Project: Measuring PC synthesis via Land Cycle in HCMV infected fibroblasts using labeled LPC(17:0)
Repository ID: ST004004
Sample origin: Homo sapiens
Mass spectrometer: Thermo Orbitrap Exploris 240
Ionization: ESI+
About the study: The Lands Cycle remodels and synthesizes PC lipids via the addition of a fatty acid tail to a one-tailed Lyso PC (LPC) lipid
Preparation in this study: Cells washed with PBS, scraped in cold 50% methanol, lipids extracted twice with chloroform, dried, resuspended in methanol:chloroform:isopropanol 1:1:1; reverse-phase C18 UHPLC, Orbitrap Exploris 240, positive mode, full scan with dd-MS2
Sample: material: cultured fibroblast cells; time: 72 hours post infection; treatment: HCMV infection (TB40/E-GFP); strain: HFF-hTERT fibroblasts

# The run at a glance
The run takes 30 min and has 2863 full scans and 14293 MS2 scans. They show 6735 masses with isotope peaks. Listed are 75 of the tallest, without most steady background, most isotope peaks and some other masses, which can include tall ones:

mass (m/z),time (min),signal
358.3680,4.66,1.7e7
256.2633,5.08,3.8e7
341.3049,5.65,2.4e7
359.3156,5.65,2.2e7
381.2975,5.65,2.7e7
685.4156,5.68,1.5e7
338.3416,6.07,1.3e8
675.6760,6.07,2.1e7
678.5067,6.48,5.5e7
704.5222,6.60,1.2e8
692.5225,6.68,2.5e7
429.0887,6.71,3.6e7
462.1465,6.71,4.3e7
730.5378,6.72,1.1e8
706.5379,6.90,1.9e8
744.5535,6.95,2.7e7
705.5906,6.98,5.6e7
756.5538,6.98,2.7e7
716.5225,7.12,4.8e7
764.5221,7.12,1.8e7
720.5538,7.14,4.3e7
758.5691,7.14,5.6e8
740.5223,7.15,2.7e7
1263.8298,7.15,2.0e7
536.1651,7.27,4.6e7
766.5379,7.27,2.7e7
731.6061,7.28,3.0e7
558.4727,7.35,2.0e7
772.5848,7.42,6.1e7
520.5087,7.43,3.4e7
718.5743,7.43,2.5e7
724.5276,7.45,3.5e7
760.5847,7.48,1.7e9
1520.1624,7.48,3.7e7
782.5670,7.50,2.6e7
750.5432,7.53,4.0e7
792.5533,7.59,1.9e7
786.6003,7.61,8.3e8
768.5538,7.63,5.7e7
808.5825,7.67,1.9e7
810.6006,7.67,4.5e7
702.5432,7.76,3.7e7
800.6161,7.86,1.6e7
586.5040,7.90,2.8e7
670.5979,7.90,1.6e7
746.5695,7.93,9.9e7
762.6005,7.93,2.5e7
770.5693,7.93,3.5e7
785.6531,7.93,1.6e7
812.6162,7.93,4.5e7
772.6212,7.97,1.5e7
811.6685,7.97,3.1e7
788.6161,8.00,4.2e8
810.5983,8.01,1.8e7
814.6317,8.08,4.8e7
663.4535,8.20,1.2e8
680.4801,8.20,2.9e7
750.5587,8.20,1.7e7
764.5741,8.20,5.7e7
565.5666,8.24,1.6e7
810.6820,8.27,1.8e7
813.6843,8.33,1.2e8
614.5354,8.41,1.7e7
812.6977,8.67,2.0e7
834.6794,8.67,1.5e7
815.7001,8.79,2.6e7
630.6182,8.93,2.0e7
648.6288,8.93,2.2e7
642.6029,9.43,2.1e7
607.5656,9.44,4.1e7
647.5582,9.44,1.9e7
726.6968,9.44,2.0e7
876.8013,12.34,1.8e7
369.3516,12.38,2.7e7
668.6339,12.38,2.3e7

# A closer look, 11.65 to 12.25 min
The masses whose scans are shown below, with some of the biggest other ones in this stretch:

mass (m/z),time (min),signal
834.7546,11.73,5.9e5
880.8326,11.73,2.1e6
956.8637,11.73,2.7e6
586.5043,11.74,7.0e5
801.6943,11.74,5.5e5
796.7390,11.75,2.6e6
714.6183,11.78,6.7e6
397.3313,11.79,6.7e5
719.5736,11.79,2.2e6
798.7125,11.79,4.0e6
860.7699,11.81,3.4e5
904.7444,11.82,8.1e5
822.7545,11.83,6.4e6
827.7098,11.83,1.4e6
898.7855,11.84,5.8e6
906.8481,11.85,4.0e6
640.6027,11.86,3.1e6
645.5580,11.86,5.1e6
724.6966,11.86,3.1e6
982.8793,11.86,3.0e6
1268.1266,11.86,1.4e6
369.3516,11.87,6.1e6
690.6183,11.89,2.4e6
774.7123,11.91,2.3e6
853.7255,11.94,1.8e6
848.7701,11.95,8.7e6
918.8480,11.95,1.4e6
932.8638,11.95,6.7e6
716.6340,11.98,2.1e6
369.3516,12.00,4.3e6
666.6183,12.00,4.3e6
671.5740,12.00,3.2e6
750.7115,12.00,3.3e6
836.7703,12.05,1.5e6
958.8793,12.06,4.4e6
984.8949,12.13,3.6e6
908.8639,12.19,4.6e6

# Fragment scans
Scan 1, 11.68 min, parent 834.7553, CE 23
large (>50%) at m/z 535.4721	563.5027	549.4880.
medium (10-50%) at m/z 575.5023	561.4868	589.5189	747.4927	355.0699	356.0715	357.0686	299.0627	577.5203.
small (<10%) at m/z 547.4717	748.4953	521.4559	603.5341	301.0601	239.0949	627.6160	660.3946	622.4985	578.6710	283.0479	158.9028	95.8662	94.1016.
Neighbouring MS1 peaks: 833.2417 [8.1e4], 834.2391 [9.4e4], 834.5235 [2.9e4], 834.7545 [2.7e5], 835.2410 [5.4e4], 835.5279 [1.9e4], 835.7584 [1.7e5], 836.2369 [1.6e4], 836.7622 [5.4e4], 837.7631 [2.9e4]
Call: [M+NH4]+ of TG 49:2, C52H96O6 (rule-based lipid annotation). Sum composition; the individual chains are not resolved.
Annotated peaks:
- m/z 521.4559 C33H61O4+
- m/z 535.4721 C34H63O4+
- m/z 547.4717 C35H63O4+
- m/z 549.4880 C35H65O4+
- m/z 561.4868 C36H65O4+
- m/z 563.5027 C36H67O4+
- m/z 575.5023 C37H67O4+
- m/z 577.5203 C37H69O4+
- m/z 589.5189 C38H69O4+
- m/z 603.5341 C39H71O4+

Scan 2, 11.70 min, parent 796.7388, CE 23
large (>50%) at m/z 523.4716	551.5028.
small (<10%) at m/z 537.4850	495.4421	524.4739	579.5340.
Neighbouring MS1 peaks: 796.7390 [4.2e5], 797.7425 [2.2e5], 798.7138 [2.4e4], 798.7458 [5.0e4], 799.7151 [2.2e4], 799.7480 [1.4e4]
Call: Level 3: TG 46:0 | C49H94O6 | [M+NH4]+. Sum composition; the individual chains are not resolved.
Annotated peaks:
- m/z 523.4716 C33H63O4+
- m/z 551.5028 C35H67O4+

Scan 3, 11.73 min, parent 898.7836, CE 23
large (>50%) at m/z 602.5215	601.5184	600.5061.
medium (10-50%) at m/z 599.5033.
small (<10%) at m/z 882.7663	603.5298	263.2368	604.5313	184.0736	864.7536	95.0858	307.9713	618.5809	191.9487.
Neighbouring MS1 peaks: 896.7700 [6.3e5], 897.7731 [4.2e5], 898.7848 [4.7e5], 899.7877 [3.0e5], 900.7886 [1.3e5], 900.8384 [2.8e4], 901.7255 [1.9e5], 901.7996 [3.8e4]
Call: [M+NH4]+ of TG 54:5, C57H100O6 (rule-based lipid annotation).
Annotated peaks:
- m/z 263.2368 C18H31O+
- m/z 599.5033 C39H67O4+
- m/z 601.5184 C39H69O4+

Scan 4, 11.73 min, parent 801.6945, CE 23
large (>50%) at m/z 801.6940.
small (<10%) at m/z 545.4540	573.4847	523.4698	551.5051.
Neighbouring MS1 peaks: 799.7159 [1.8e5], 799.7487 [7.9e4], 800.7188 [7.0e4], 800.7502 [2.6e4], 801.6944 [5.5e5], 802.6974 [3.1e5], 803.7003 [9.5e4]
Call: Appears at about the same time as scan 2, and together they fit one molecule, C49H94O6, as [M+NH4]+ there and [M+Na]+ here. That would make the ion C49H94NaO6+.
Annotated peaks:
- m/z 523.4698 C31H64NaO4+
- m/z 545.4540 C33H62NaO4+
- m/z 573.4847 C35H66NaO4+
- m/z 801.6940 precursor

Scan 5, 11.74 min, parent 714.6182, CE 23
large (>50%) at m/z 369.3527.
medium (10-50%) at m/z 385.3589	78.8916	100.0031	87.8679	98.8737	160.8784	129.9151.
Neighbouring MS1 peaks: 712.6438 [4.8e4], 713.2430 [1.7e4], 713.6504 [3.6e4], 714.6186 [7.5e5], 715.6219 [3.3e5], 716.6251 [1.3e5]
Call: Level 3: CE 22:6 | C49H76O2 | [M+NH4]+. The chain is known only by its carbons and double bonds.

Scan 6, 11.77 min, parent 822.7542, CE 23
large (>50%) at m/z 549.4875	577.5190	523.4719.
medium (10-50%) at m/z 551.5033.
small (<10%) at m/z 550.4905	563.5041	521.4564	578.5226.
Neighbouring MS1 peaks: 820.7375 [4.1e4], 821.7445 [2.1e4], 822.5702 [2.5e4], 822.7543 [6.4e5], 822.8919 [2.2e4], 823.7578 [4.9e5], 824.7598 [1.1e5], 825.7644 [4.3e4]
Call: Level 3: TG 48:1 | C51H96O6 | [M+NH4]+. Sum composition; the individual chains are not resolved.
Annotated peaks:
- m/z 523.4719 C33H63O4+
- m/z 549.4875 C35H65O4+
- m/z 551.5033 C35H67O4+
- m/z 577.5190 C37H69O4+

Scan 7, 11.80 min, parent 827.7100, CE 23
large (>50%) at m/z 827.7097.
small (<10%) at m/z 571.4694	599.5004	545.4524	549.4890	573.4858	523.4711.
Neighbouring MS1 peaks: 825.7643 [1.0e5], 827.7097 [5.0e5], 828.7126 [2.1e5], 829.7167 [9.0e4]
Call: Appears at about the same time as scan 6, and the two masses fit one molecule, C51H96O6, as [M+NH4]+ there and [M+Na]+ here. So this ion is probably C51H96NaO6+.
Annotated peaks:
- m/z 523.4711 C33H63O4+
- m/z 545.4524 C33H62NaO4+
- m/z 549.4890 C35H65O4+
- m/z 571.4694 C35H64NaO4+
- m/z 599.5004 C37H68NaO4+
- m/z 827.7097 precursor

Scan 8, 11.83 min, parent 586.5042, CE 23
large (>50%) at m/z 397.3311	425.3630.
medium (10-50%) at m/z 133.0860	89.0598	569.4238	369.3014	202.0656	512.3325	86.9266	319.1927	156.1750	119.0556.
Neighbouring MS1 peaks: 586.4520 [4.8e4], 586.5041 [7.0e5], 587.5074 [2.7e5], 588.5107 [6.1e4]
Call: Best ion formula, uncertain: C34H68NO6+.
Annotated peaks:
- m/z 156.1750 C10H22N+
- m/z 397.3311 C24H45O4+ (C10H23NO2 lost)
- m/z 425.3630 C26H49O4+ (C8H19NO2 lost)

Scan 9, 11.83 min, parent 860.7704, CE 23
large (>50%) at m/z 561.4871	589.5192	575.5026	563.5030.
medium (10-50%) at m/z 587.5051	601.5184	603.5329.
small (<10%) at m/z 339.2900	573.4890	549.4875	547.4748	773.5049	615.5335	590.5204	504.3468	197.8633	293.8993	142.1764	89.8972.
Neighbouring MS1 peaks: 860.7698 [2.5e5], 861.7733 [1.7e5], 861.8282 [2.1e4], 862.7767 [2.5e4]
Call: triacylglycerol; TG 51:3; C54H98O6; [M+NH4]+.
Annotated peaks:
- m/z 339.2900 C21H39O3+
- m/z 549.4875 C35H65O4+
- m/z 561.4871 C36H65O4+
- m/z 563.5030 C36H67O4+
- m/z 573.4890 C37H65O4+
- m/z 575.5026 C37H67O4+
- m/z 589.5192 C38H69O4+
- m/z 601.5184 C39H69O4+
- m/z 603.5329 C39H71O4+
- m/z 615.5335 C40H71O4+

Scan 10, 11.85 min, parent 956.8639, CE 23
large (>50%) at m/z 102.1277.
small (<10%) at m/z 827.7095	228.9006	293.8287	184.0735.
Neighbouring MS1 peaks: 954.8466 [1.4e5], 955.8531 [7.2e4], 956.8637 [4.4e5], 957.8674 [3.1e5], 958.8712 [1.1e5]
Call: Ion formula C61H114NO6+; adduct and structure open. (p = 0.96) Likely class: Glycerolipids.

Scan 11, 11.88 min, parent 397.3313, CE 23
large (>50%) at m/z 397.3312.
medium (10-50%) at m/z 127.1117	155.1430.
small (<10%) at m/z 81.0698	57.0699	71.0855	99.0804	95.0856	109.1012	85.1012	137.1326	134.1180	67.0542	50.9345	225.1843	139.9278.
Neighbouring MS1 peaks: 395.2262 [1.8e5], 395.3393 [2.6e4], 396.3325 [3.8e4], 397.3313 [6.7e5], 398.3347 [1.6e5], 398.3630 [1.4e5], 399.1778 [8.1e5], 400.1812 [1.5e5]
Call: Ion formula C24H45O4+; adduct and structure open. (p = 0.99). Likely class: Fatty Acyls. Possibly formed in the source.
Annotated peaks:
- m/z 57.0699 C4H9+
- m/z 67.0542 C5H7+
- m/z 71.0855 C5H11+
- m/z 81.0698 C6H9+
- m/z 85.1012 C6H13+
- m/z 95.0856 C7H11+
- m/z 99.0804 C6H11O+
- m/z 109.1012 C8H13+
- m/z 127.1117 C8H15O+
- m/z 137.1326 C10H17+
- m/z 155.1430 C10H19O+
- m/z 225.1843 C14H25O2+ (C10H20O2 lost)
- m/z 397.3312 precursor

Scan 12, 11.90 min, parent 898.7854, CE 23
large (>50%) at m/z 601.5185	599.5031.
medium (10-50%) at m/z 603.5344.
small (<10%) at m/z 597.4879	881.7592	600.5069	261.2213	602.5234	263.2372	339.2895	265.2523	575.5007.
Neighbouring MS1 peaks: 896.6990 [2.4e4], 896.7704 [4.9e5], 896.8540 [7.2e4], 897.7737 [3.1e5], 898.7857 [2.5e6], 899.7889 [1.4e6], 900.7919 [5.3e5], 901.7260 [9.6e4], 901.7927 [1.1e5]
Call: [M+NH4]+ of TG 54:5, C57H100O6 (rule-based lipid annotation).
Annotated peaks:
- m/z 261.2213 C18H29O+
- m/z 597.4879 C39H65O4+
- m/z 599.5031 C39H67O4+
- m/z 601.5185 C39H69O4+
- m/z 603.5344 C39H71O4+
- m/z 881.7592 C57H101O6+ (NH3 lost)

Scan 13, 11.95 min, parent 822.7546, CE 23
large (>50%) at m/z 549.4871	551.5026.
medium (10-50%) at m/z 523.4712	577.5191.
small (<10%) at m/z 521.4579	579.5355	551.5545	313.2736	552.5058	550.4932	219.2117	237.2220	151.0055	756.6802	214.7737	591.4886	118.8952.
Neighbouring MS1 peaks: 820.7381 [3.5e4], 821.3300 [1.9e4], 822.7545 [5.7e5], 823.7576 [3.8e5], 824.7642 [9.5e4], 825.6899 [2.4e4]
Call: triacylglycerol; TG 48:1; C51H96O6; [M+NH4]+.
Annotated peaks:
- m/z 523.4712 C33H63O4+
- m/z 549.4871 C35H65O4+
- m/z 551.5026 C35H67O4+
- m/z 577.5191 C37H69O4+
- m/z 579.5355 C37H71O4+

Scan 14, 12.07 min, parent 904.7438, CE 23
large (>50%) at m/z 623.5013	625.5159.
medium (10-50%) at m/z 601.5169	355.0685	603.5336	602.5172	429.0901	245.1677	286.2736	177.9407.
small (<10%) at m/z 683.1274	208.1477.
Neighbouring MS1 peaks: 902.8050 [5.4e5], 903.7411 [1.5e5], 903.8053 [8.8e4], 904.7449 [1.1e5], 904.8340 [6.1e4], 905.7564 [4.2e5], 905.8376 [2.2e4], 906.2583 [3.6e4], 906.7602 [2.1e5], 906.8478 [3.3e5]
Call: Best ion formula, uncertain: C57H100NaO6+.

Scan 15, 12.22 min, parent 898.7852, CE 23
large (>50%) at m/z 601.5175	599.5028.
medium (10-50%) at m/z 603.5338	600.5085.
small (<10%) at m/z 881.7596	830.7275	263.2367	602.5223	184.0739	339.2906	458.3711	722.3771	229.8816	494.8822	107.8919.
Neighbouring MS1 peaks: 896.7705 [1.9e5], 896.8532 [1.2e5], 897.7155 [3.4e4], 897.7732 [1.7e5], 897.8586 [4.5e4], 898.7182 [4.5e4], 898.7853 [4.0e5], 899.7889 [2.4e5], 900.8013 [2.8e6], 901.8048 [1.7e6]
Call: Lipid: TG 54:5 (C57H100O6, [M+NH4]+).
Annotated peaks:
- m/z 263.2367 C18H31O+
- m/z 599.5028 C39H67O4+
- m/z 601.5175 C39H69O4+
- m/z 603.5338 C39H71O4+
- m/z 881.7596 C57H101O6+ (NH3 lost)

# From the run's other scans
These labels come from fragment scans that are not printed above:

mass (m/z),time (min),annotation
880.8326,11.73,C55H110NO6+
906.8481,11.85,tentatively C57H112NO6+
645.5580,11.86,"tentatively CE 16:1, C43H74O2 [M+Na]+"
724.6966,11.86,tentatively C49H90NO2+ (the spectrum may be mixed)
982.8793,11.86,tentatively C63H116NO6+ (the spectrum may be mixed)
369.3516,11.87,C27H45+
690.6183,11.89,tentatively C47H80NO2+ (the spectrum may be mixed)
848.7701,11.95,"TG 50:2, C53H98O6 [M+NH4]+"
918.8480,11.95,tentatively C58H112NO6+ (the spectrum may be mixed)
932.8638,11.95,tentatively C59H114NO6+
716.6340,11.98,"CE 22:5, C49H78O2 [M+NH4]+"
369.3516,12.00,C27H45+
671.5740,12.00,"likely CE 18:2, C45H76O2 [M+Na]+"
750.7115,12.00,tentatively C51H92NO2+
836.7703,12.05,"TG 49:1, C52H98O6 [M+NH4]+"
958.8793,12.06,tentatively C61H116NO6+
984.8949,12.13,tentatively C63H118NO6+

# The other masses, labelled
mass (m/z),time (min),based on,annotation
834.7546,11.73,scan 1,"TG 49:2, C52H96O6 [M+NH4]+"
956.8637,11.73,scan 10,C61H114NO6+
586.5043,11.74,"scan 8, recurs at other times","tentatively C34H68NO6+ (perhaps background, or a peak's tail)"
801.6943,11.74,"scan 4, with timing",probably [M+Na]+ of the molecule that gives 796.7390 (TG 46:0)
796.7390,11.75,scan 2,"TG 46:0, C49H94O6 [M+NH4]+"
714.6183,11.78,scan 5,"CE 22:6, C49H76O2 [M+NH4]+"
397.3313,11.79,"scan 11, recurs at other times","C24H45O4+ (perhaps background, or a peak's tail)"
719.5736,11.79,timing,probably [M+Na]+ of the molecule that gives 714.6183 (CE 22:6)
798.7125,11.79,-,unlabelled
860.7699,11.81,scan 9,"TG 51:3, C54H98O6 [M+NH4]+"
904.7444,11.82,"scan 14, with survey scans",probably an isotope peak of 903.7408
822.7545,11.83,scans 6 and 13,"TG 48:1, C51H96O6 [M+NH4]+"
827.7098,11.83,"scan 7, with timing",probably [M+Na]+ of the molecule that gives 822.7545 (TG 48:1)
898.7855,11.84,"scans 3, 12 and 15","TG 54:5, C57H100O6 [M+NH4]+"
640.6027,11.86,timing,probably [M+NH4]+ of the molecule that gives 645.5580 (tentatively CE 16:1)
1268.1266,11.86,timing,probably [2M+Na]+ of the molecule that gives 645.5580 (tentatively CE 16:1)
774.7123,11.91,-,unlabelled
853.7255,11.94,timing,probably [M+Na]+ of the molecule that gives 848.7701 (TG 50:2)
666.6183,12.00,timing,probably [M+NH4]+ of the molecule that gives 671.5740 (likely CE 18:2)
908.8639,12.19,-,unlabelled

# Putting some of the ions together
- At 11.75 min, 2 masses probably come from one molecule, TG 46:0 (C49H94O6): 796.7390 [M+NH4]+ and 801.6943 [M+Na]+.
- At 11.78 min, 2 masses probably come from one molecule, CE 22:6 (C49H76O2): 714.6183 [M+NH4]+ and 719.5736 [M+Na]+.
- At 11.83 min, 2 masses probably come from one molecule, TG 48:1 (C51H96O6): 822.7545 [M+NH4]+ and 827.7098 [M+Na]+.
- At 11.86 min, 3 masses probably come from one molecule, tentatively CE 16:1 (C43H74O2): 645.5580 [M+Na]+, 640.6027 [M+NH4]+ and 1268.1266 [2M+Na]+.
- At 11.95 min, 2 masses probably come from one molecule, TG 50:2 (C53H98O6): 848.7701 [M+NH4]+ and 853.7255 [M+Na]+.
- At 12.00 min, 2 masses probably come from one molecule, likely CE 18:2 (C45H76O2): 671.5740 [M+Na]+ and 666.6183 [M+NH4]+.